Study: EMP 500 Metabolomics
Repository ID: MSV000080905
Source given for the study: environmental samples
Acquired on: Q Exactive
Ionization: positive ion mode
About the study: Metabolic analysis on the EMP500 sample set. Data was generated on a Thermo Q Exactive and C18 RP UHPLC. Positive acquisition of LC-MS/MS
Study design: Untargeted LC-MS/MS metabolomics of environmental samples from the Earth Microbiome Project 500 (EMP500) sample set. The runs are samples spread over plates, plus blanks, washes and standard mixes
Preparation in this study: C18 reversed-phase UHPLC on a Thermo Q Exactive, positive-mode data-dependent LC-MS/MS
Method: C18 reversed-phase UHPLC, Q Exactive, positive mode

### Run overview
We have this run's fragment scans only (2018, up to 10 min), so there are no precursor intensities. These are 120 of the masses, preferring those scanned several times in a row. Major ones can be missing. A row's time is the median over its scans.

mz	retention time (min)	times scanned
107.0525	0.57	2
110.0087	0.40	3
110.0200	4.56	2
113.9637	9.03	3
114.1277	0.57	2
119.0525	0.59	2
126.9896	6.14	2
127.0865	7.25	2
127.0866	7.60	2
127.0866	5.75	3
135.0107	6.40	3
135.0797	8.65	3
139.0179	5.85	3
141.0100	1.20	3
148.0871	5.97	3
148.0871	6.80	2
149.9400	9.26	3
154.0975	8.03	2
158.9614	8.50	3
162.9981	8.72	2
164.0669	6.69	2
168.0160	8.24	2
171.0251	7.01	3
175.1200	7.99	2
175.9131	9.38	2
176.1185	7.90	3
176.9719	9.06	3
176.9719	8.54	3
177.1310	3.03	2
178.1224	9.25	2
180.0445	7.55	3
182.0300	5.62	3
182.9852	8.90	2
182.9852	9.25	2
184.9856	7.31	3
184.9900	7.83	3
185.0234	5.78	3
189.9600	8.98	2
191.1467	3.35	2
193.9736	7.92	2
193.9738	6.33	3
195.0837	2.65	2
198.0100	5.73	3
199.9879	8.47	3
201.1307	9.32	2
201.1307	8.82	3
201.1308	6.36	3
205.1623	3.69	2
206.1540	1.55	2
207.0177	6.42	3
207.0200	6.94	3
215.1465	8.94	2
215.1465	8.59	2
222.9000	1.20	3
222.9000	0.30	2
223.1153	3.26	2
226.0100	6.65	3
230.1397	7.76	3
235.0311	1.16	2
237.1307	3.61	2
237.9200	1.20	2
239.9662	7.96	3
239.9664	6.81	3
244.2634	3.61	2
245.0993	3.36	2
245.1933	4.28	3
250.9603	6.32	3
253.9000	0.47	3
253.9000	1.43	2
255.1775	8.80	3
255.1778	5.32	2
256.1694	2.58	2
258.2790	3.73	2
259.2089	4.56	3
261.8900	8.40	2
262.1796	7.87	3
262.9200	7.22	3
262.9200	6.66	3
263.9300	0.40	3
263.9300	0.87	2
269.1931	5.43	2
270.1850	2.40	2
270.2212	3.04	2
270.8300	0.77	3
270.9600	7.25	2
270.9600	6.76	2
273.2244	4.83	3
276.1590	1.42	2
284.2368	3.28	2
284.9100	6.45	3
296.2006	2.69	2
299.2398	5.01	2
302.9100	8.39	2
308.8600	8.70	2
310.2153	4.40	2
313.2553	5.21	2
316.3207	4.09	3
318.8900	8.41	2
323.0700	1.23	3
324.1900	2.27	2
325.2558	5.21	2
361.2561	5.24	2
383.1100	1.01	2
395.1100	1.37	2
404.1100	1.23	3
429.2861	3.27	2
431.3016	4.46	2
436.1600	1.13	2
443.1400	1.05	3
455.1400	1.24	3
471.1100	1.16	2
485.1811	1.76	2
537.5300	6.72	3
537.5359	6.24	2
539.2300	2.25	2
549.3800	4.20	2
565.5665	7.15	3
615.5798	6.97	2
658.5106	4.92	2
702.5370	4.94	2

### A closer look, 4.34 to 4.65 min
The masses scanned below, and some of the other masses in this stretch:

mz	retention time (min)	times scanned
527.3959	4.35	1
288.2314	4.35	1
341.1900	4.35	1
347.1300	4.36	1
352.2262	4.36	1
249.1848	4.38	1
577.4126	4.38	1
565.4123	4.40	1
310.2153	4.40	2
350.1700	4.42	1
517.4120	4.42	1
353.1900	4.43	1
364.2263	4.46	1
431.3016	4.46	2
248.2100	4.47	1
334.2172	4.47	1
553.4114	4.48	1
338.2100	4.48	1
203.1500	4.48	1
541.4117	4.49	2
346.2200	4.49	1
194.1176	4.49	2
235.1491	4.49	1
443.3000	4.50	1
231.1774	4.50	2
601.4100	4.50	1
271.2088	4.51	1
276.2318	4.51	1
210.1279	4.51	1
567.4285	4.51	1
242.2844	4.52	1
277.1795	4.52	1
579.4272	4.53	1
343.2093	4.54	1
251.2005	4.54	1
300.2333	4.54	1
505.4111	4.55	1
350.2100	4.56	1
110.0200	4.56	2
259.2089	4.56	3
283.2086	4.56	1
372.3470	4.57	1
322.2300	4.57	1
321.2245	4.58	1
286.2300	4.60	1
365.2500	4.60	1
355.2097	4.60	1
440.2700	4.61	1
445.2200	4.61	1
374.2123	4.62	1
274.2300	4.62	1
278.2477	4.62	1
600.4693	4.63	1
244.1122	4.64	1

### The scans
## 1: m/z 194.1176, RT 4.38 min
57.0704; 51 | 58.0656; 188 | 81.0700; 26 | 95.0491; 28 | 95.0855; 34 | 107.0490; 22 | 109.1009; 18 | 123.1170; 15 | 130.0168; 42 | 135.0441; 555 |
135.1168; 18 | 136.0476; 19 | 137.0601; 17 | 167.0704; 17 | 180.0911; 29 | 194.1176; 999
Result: Likely formula C11H16NO2 ([M]+, ion C11H16NO2+).
Possible structures for C11H16NO2 [M]+ (probability):
- (4-carboxyphenyl)methyl-trimethylazanium, C[N+](C)(C)Cc1ccc(C(=O)O)cc1 (57%)
- (3-carboxyphenyl)methyl-trimethylazanium, C[N+](C)(C)Cc1cccc(C(=O)O)c1 (6%)
- other (37%)
Assigned peaks:
- m/z 57.0704 C4H9+ loss of C7H7NO2
- m/z 58.0656 C3H8N+ loss of C8H8O2
- m/z 81.0700 C6H9+ loss of C5H7NO2
- m/z 95.0491 C6H7O+ loss of C5H9NO
- m/z 95.0855 C7H11+ loss of C4H5NO2
- m/z 135.0441 C8H7O2+ loss of C3H9N
- m/z 194.1176 C11H16NO2+ (precursor)

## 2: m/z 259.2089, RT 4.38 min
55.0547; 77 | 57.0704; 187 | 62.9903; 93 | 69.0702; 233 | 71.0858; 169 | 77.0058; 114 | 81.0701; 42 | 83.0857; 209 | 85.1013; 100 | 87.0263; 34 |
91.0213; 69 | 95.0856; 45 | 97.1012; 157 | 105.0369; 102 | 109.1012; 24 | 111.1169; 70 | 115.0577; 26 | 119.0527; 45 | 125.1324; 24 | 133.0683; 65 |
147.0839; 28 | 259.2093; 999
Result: Tentative composition C15H31OS+.
Assigned peaks:
- m/z 55.0547 C4H7+
- m/z 57.0704 C4H9+
- m/z 62.9903 CH3OS+ loss of C14H28
- m/z 69.0702 C5H9+ loss of C10H22OS
- m/z 71.0858 C5H11+ loss of C10H20OS
- m/z 77.0058 C2H5OS+ loss of C13H26
- m/z 81.0701 C6H9+
- m/z 83.0857 C6H11+ loss of C9H20OS
- m/z 85.1013 C6H13+ loss of C9H18OS
- m/z 87.0263 C4H7S+ loss of C11H24O
- m/z 91.0213 C3H7OS+ loss of C12H24
- m/z 95.0856 C7H11+
- m/z 97.1012 C7H13+ loss of C8H18OS
- m/z 105.0369 C4H9OS+ loss of C11H22
- m/z 109.1012 C8H13+
- m/z 111.1169 C8H15+ loss of C7H16OS
- m/z 115.0577 C6H11S+ loss of C9H20O
- m/z 119.0527 C5H11OS+ loss of C10H20
- m/z 125.1324 C9H17+ loss of C6H14OS
- m/z 133.0683 C6H13OS+ loss of C9H18
- m/z 147.0839 C7H15OS+ loss of C8H16
- m/z 259.2093 C15H31OS+ (precursor)

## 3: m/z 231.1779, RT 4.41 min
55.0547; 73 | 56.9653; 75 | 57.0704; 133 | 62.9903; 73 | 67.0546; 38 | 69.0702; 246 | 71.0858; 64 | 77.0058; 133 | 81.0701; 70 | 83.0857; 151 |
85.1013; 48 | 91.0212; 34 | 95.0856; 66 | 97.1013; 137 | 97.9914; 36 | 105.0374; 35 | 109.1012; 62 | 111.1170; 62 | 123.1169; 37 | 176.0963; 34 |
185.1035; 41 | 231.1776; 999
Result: Likely formula C13H26OS ([M+H]+, ion C13H27OS+).
Possible structures for C13H26OS [M+H]+ (probability):
- 1-sulfinyltridecane, CCCCCCCCCCCCC=S=O (10%)
- other (90%)
Assigned peaks:
- m/z 55.0547 C4H7+ loss of C9H20OS
- m/z 57.0704 C4H9+ loss of C9H18OS
- m/z 62.9903 CH3OS+ loss of C12H24
- m/z 67.0546 C5H7+
- m/z 69.0702 C5H9+ loss of C8H18OS
- m/z 71.0858 C5H11+ loss of C8H16OS
- m/z 77.0058 C2H5OS+ loss of C11H22
- m/z 81.0701 C6H9+
- m/z 83.0857 C6H11+ loss of C7H16OS
- m/z 85.1013 C6H13+ loss of C7H14OS
- m/z 91.0212 C3H7OS+ loss of C10H20
- m/z 95.0856 C7H11+
- m/z 97.1013 C7H13+ loss of C6H14OS
- m/z 105.0374 C4H9OS+ loss of C9H18
- m/z 109.1012 C8H13+
- m/z 111.1170 C8H15+ loss of C5H12OS
- m/z 123.1169 C9H15+
- m/z 231.1776 C13H27OS+ (precursor)

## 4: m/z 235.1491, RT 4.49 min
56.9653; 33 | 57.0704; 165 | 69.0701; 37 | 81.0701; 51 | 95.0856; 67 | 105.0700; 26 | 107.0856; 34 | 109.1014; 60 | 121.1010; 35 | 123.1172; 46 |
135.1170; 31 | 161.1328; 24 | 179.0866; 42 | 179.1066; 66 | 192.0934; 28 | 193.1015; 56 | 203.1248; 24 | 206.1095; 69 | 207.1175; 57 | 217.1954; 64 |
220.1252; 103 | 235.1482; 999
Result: Tentative composition C18H19+. Possibly formed in the source.
Assigned peaks:
- m/z 57.0704 C4H9+ loss of C14H10
- m/z 69.0701 C5H9+ loss of C13H10
- m/z 81.0701 C6H9+ loss of C12H10
- m/z 95.0856 C7H11+ loss of C11H8
- m/z 105.0700 C8H9+ loss of C10H10
- m/z 107.0856 C8H11+ loss of C10H8
- m/z 109.1014 C8H13+ loss of C10H6
- m/z 121.1010 C9H13+ loss of C9H6
- m/z 135.1170 C10H15+ loss of C8H4
- m/z 179.0866 C14H11+ loss of C4H8
- m/z 192.0934 C15H12+•
- m/z 193.1015 C15H13+ loss of C3H6
- m/z 206.1095 C16H14+•
- m/z 207.1175 C16H15+ loss of C2H4
- m/z 220.1252 C17H16+•
- m/z 235.1482 C18H19+ (precursor)

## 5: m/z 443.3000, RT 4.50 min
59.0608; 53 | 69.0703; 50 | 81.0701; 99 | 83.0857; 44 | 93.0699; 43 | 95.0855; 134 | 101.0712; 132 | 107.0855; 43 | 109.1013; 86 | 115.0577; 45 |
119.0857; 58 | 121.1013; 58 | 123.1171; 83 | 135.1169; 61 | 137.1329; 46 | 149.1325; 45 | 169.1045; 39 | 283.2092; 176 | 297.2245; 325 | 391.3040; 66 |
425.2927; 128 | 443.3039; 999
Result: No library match. No formula scored well. Small ions: 149.1325 C11H17+, 137.1329 C10H17+, 135.1169 C10H15+, 123.1171 C9H15+, 121.1013 C9H13+, 119.0857 C9H11+, 109.1013 C8H13+, 107.0855 C8H11+, 101.0712 C4H9N2O+, 95.0855 C7H11+, 93.0699 C7H9+, 83.0857 C6H11+, 81.0701 C6H9+, 69.0703 C5H9+, 59.0608 C2H7N2+.

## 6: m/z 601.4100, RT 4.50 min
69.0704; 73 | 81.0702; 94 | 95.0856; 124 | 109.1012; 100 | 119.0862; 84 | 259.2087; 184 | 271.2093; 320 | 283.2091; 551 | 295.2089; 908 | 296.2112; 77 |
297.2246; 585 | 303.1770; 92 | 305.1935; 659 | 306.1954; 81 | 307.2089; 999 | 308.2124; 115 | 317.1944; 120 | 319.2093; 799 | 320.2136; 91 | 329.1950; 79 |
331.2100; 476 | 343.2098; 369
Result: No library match. No formula scored well. Small ions: 109.1012 C8H13+, 95.0856 C7H11+, 81.0702 C6H9+, 69.0704 C5H9+.

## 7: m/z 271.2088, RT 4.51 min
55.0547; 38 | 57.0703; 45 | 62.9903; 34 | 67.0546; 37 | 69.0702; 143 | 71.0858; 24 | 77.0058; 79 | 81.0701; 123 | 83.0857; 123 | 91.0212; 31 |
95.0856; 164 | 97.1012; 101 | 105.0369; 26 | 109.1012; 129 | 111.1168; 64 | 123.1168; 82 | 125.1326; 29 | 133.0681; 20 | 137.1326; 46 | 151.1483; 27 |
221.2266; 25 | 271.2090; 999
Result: Composition C16H31OS+; not identified further.
Assigned peaks:
- m/z 55.0547 C4H7+
- m/z 57.0703 C4H9+
- m/z 62.9903 CH3OS+
- m/z 67.0546 C5H7+
- m/z 69.0702 C5H9+
- m/z 71.0858 C5H11+
- m/z 77.0058 C2H5OS+ loss of C14H26
- m/z 81.0701 C6H9+ loss of C10H22OS
- m/z 83.0857 C6H11+ loss of C10H20OS
- m/z 91.0212 C3H7OS+ loss of C13H24
- m/z 95.0856 C7H11+ loss of C9H20OS
- m/z 97.1012 C7H13+ loss of C9H18OS
- m/z 105.0369 C4H9OS+ loss of C12H22
- m/z 109.1012 C8H13+ loss of C8H18OS
- m/z 111.1168 C8H15+ loss of C8H16OS
- m/z 123.1168 C9H15+ loss of C7H16OS
- m/z 125.1326 C9H17+ loss of C7H14OS
- m/z 133.0681 C6H13OS+ loss of C10H18
- m/z 137.1326 C10H17+ loss of C6H14OS
- m/z 151.1483 C11H19+ loss of C5H12OS
- m/z 221.2266 C16H29+ loss of H2OS
- m/z 271.2090 C16H31OS+ (precursor)

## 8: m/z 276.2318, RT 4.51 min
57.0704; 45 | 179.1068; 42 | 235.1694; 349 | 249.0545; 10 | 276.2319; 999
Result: Tentative composition C18H30NO+. This scan alone may not settle the call.

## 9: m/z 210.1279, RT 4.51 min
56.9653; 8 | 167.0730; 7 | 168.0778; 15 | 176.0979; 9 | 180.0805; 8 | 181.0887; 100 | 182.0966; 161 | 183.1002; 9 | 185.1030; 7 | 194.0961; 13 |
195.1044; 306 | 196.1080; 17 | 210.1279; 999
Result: Likely formula C15H15N ([M+H]+, ion C15H16N+). Class: Indoles and derivatives.
Assigned peaks:
- m/z 181.0887 C13H11N+•
- m/z 182.0966 C13H12N+ loss of C2H4
- m/z 194.0961 C14H12N+ loss of CH4
- m/z 195.1044 C14H13N+•
- m/z 210.1279 C15H16N+ (precursor)

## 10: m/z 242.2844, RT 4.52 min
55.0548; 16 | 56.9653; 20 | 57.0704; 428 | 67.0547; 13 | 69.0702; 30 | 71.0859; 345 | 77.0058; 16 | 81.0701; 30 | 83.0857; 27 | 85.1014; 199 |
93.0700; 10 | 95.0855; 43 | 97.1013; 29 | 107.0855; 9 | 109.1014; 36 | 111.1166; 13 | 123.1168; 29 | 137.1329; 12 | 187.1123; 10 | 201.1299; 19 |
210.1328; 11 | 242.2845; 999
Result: Composition C16H36N+; not identified further. Class: Organonitrogen compounds.
Assigned peaks:
- m/z 57.0704 C4H9+ loss of C12H27N
- m/z 69.0702 C5H9+
- m/z 71.0859 C5H11+ loss of C11H25N
- m/z 83.0857 C6H11+
- m/z 85.1014 C6H13+ loss of C10H23N
- m/z 97.1013 C7H13+
- m/z 242.2845 C16H36N+ (precursor)

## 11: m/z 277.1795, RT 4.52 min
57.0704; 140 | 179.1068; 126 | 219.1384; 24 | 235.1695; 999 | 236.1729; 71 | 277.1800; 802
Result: [M+H]+ of C17H24O3; a weak lead is (2,6-ditert-butyl-4-formylphenyl) acetate, CC(=O)Oc1c(C(C)(C)C)cc(C=O)cc1C(C)(C)C or something close to it.
Possible structures for C17H24O3 [M+H]+ (probability):
- (2,6-ditert-butyl-4-formylphenyl) acetate, CC(=O)Oc1c(C(C)(C)C)cc(C=O)cc1C(C)(C)C (27%)
- (2,4-ditert-butyl-6-formylphenyl) acetate, CC(=O)Oc1c(C=O)cc(C(C)(C)C)cc1C(C)(C)C (5%)
- (3,6-ditert-butyl-2-formylphenyl) acetate, CC(=O)Oc1c(C(C)(C)C)ccc(C(C)(C)C)c1C=O (3%)
- CC(=O)OC=C1C=C(C(C)(C)C)C(=O)C(C(C)(C)C)=C1 (3%)
- other (62%)
Assigned peaks:
- m/z 57.0704 C4H9+
- m/z 179.1068 C11H15O2+ loss of C6H10O
- m/z 235.1695 C15H23O2+ loss of C2H2O
- m/z 277.1800 C17H25O3+ (precursor)

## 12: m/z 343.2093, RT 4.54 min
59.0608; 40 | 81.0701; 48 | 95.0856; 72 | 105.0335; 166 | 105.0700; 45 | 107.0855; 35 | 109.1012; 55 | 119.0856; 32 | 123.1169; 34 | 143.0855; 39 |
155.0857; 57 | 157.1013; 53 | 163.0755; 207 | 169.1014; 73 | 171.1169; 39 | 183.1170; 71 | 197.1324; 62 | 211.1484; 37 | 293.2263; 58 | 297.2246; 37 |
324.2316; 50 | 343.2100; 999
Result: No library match. Tentative formulas, best first: C14H27N6O4+, score 0.09. Small ions: 171.1169 C13H15+, 169.1014 C13H13+, 157.1013 C12H13+, 155.0857 C12H11+, 143.0855 C11H11+, 123.1169 C9H15+, 119.0856 C9H11+, 109.1012 C8H13+, 107.0855 C8H11+, 105.0700 C8H9+, 95.0856 C7H11+, 81.0701 C6H9+, 59.0608 C2H7N2+.

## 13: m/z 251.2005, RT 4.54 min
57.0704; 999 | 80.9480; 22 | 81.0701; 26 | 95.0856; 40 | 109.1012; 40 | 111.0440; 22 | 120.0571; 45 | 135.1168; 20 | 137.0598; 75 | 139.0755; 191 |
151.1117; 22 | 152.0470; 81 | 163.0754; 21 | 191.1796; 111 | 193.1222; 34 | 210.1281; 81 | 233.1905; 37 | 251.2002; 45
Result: Likely formula C16H26O2 ([M+H]+, ion C16H27O2+).
Possible structures for C16H26O2 [M+H]+ (probability):
- 1,4-ditert-butyl-2,5-dimethoxybenzene, COc1cc(C(C)(C)C)c(OC)cc1C(C)(C)C (31%)
- other (69%)
Assigned peaks:
- m/z 57.0704 C4H9+ loss of C12H18O2
- m/z 137.0598 C8H9O2+ loss of C8H18
- m/z 139.0755 C8H11O2+ loss of C8H16
- m/z 191.1796 C14H23+ loss of C2H4O2
- m/z 251.2002 C16H27O2+ (precursor)

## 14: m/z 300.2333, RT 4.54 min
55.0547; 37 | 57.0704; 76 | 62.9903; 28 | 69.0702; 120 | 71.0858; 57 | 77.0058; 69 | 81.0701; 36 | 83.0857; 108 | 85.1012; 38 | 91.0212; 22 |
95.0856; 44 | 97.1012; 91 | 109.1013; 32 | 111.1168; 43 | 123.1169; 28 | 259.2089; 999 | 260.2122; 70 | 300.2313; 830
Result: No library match. No formula scored well. Small ions: 97.1012 C7H13+, 83.0857 C6H11+, 71.0858 C5H11+, 69.0702 C5H9+, 57.0704 C4H9+.

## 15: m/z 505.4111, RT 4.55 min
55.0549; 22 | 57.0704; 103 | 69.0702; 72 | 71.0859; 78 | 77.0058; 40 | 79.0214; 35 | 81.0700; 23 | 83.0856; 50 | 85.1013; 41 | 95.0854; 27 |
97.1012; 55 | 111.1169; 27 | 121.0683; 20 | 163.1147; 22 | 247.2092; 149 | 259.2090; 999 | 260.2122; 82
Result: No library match. Tentative formulas, best first: C29H61O2S2+, score 0.47. Small ions: 97.1012 C7H13+, 71.0859 C5H11+, 69.0702 C5H9+, 57.0704 C4H9+.

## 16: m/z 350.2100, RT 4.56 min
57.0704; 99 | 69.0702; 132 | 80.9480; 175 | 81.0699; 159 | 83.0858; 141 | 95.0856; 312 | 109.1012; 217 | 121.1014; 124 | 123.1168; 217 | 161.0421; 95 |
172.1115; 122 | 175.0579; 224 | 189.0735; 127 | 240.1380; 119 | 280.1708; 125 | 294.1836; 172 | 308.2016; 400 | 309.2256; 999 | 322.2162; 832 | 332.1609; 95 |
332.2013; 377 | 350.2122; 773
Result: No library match. No formula scored well. Precursor loses CO to 322.2162. Small ions: 123.1168 C9H15+, 121.1014 C9H13+, 109.1012 C8H13+, 95.0856 C7H11+, 83.0858 C6H11+, 81.0699 C6H9+, 69.0702 C5H9+, 57.0704 C4H9+.

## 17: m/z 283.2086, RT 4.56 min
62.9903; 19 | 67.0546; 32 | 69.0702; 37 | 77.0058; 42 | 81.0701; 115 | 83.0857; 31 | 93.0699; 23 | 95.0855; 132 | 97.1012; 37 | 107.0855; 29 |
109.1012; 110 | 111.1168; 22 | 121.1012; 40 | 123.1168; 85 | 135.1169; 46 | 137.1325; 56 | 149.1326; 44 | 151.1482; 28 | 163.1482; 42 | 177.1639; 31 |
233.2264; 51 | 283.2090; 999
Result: Tentative composition C17H31OS+.
Assigned peaks:
- m/z 62.9903 CH3OS+
- m/z 67.0546 C5H7+
- m/z 69.0702 C5H9+
- m/z 77.0058 C2H5OS+
- m/z 81.0701 C6H9+
- m/z 83.0857 C6H11+
- m/z 93.0699 C7H9+ loss of C10H22OS
- m/z 95.0855 C7H11+ loss of C10H20OS
- m/z 97.1012 C7H13+ loss of C10H18OS
- m/z 107.0855 C8H11+ loss of C9H20OS
- m/z 109.1012 C8H13+ loss of C9H18OS
- m/z 111.1168 C8H15+ loss of C9H16OS
- m/z 121.1012 C9H13+ loss of C8H18OS
- m/z 123.1168 C9H15+ loss of C8H16OS
- m/z 135.1169 C10H15+ loss of C7H16OS
- m/z 137.1325 C10H17+ loss of C7H14OS
- m/z 149.1326 C11H17+ loss of C6H14OS
- m/z 151.1482 C11H19+ loss of C6H12OS
- m/z 163.1482 C12H19+ loss of C5H12OS
- m/z 177.1639 C13H21+ loss of C4H10OS
- m/z 233.2264 C17H29+ loss of H2OS
- m/z 283.2090 C17H31OS+ (precursor)

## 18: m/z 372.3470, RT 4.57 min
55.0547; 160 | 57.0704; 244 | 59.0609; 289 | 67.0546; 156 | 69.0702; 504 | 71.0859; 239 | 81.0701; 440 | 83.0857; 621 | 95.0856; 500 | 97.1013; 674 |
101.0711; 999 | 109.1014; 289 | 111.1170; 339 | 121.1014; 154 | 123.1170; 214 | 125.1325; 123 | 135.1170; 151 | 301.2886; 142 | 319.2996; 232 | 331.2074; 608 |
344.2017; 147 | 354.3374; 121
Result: Composition C22H46NO3+; not identified further.
Assigned peaks:
- m/z 55.0547 C4H7+
- m/z 57.0704 C4H9+
- m/z 67.0546 C5H7+
- m/z 69.0702 C5H9+
- m/z 71.0859 C5H11+
- m/z 81.0701 C6H9+
- m/z 83.0857 C6H11+
- m/z 95.0856 C7H11+
- m/z 97.1013 C7H13+
- m/z 109.1014 C8H13+
- m/z 111.1170 C8H15+
- m/z 121.1014 C9H13+
- m/z 123.1170 C9H15+
- m/z 125.1325 C9H17+
- m/z 135.1170 C10H15+
- m/z 301.2886 C22H37+
- m/z 319.2996 C22H39O+ loss of 2 H2O + NH3
- m/z 354.3374 C22H44NO2+ loss of H2O

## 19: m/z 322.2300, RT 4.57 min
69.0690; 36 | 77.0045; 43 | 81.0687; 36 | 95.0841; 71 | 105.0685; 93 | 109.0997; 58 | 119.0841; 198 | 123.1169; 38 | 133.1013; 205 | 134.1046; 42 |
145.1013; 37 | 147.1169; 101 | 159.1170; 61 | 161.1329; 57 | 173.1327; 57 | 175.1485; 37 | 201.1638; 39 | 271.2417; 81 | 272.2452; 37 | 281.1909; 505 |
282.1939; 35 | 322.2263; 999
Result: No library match. No formula scored well. Small ions: 173.1327 C13H17+, 161.1329 C12H17+, 159.1170 C12H15+, 147.1169 C11H15+, 145.1013 C11H13+, 133.1013 C10H13+, 123.1169 C9H15+.

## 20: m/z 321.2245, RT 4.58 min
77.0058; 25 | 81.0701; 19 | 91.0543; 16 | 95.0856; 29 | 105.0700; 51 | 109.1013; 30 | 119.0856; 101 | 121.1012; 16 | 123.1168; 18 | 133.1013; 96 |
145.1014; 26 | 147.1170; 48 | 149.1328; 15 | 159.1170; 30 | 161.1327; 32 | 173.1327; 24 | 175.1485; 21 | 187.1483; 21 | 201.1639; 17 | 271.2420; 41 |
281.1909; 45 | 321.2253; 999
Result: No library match. Tentative formulas, best first: C20H33OS+, score 0.82. If C20H33OS+: assigned ions: 271.2420 C20H31+, 201.1639 C15H21+, 187.1483 C14H19+, 175.1485 C13H19+, 173.1327 C13H17+, 161.1327 C12H17+, 159.1170 C12H15+, 149.1328 C11H17+, 147.1170 C11H15+, 145.1014 C11H13+, 133.1013 C10H13+, 123.1168 C9H15+, 121.1012 C9H13+, 119.0856 C9H11+, 109.1013 C8H13+, 105.0700 C8H9+, 95.0856 C7H11+, 91.0543 C7H7+, 81.0701 C6H9+, 77.0058 C2H5OS+.

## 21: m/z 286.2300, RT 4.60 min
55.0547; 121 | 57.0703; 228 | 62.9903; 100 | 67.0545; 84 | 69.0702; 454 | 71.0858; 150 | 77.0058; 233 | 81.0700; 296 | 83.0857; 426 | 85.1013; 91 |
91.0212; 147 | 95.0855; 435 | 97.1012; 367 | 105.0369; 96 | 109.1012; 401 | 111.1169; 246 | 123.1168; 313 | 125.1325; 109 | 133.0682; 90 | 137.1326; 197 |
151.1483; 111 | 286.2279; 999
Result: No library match. No formula scored well. Small ions: 151.1483 C11H19+, 137.1326 C10H17+, 125.1325 C9H17+, 123.1168 C9H15+, 111.1169 C8H15+, 109.1012 C8H13+, 97.1012 C7H13+, 95.0855 C7H11+, 85.1013 C6H13+, 83.0857 C6H11+, 81.0700 C6H9+, 71.0858 C5H11+, 69.0702 C5H9+, 67.0545 C5H7+, 57.0703 C4H9+, 55.0547 C4H7+.

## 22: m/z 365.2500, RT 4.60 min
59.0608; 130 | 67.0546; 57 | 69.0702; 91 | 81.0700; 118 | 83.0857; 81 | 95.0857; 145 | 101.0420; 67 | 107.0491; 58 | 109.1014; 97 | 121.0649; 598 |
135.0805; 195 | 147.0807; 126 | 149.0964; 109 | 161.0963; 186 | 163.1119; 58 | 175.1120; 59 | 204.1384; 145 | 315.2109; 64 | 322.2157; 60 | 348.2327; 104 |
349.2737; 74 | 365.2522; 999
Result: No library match. No formula scored well. Small ions: 163.1119 C11H15O+, 149.0964 C10H13O+, 135.0805 C9H11O+, 121.0649 C8H9O+, 109.1014 C8H13+, 107.0491 C7H7O+, 95.0857 C7H11+, 83.0857 C6H11+, 81.0700 C6H9+, 69.0702 C5H9+, 67.0546 C5H7+, 59.0608 C2H7N2+.

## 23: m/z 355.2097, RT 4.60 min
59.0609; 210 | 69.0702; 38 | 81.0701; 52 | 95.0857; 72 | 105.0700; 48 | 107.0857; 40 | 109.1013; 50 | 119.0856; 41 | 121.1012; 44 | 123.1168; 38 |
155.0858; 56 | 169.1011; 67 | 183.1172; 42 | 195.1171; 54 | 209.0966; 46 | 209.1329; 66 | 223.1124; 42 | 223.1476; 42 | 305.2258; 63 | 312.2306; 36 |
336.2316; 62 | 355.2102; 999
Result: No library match. No formula scored well. Small ions: 169.1011 C13H13+, 155.0858 C12H11+, 123.1168 C9H15+, 121.1012 C9H13+, 119.0856 C9H11+, 109.1013 C8H13+, 107.0857 C8H11+, 105.0700 C8H9+, 95.0857 C7H11+, 81.0701 C6H9+, 69.0702 C5H9+, 59.0609 C2H7N2+.

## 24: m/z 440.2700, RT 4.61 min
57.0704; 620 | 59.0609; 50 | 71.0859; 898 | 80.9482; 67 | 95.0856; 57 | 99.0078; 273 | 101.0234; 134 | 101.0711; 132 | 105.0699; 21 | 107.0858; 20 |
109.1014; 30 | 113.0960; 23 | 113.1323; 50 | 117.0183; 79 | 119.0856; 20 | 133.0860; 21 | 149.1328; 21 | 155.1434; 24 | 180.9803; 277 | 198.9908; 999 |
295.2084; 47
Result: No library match. No formula scored well. Small ions: 117.0183 C4H5O4+, 113.1323 C8H17+, 101.0711 C4H9N2O+, 101.0234 C4H5O3+, 99.0078 C4H3O3+, 95.0856 C7H11+, 71.0859 C5H11+, 59.0609 C2H7N2+, 57.0704 C4H9+.

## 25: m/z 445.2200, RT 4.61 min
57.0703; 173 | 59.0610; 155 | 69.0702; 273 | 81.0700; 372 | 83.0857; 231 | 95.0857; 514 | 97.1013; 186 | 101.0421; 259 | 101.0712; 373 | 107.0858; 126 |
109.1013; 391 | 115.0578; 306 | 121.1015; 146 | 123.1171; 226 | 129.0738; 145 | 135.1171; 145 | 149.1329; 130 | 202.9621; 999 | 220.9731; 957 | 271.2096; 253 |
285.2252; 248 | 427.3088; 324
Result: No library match. No formula scored well. Small ions: 149.1329 C11H17+, 135.1171 C10H15+, 123.1171 C9H15+, 121.1015 C9H13+, 109.1013 C8H13+, 107.0858 C8H11+, 101.0712 C4H9N2O+, 97.1013 C7H13+, 95.0857 C7H11+, 83.0857 C6H11+, 81.0700 C6H9+, 69.0702 C5H9+, 57.0703 C4H9+.

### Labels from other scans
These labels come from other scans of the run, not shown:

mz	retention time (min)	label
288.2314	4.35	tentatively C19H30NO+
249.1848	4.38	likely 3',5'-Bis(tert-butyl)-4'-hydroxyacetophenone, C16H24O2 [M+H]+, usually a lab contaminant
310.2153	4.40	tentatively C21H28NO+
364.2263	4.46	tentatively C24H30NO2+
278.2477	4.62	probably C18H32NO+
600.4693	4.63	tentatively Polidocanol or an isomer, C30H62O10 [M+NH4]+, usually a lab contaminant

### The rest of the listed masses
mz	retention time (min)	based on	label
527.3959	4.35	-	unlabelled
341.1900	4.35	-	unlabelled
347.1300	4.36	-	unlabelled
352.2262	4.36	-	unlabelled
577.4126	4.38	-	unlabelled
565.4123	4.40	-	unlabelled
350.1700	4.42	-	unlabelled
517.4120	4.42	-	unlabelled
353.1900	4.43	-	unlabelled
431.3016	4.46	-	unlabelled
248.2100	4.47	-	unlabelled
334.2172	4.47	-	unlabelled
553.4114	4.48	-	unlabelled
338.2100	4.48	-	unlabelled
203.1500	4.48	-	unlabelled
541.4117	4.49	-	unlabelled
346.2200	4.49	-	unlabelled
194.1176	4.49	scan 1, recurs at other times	probably C11H16NO2 [M]+ (perhaps background, or a peak's tail)
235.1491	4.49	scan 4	tentatively C18H19+
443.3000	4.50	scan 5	unlabelled
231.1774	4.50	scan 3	probably C13H26OS [M+H]+
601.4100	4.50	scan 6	unlabelled
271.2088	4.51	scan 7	C16H31OS+
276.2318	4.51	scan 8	tentatively C18H30NO+
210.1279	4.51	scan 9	probably C15H15N [M+H]+
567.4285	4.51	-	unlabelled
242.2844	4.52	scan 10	C16H36N+
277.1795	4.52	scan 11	tentatively (2,6-ditert-butyl-4-formylphenyl) acetate or an isomer, C17H24O3 [M+H]+, usually a lab contaminant
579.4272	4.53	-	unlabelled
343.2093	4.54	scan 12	unlabelled
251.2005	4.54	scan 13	probably C16H26O2 [M+H]+
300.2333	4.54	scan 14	unlabelled
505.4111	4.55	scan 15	unlabelled
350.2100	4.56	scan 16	unlabelled
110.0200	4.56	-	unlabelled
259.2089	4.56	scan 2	tentatively C15H31OS+
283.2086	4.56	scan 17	tentatively C17H31OS+
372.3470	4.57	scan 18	C22H46NO3+
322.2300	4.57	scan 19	unlabelled
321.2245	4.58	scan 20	unlabelled
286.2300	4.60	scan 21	unlabelled
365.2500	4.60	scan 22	unlabelled
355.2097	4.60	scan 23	unlabelled
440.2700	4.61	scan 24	unlabelled
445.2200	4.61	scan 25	unlabelled
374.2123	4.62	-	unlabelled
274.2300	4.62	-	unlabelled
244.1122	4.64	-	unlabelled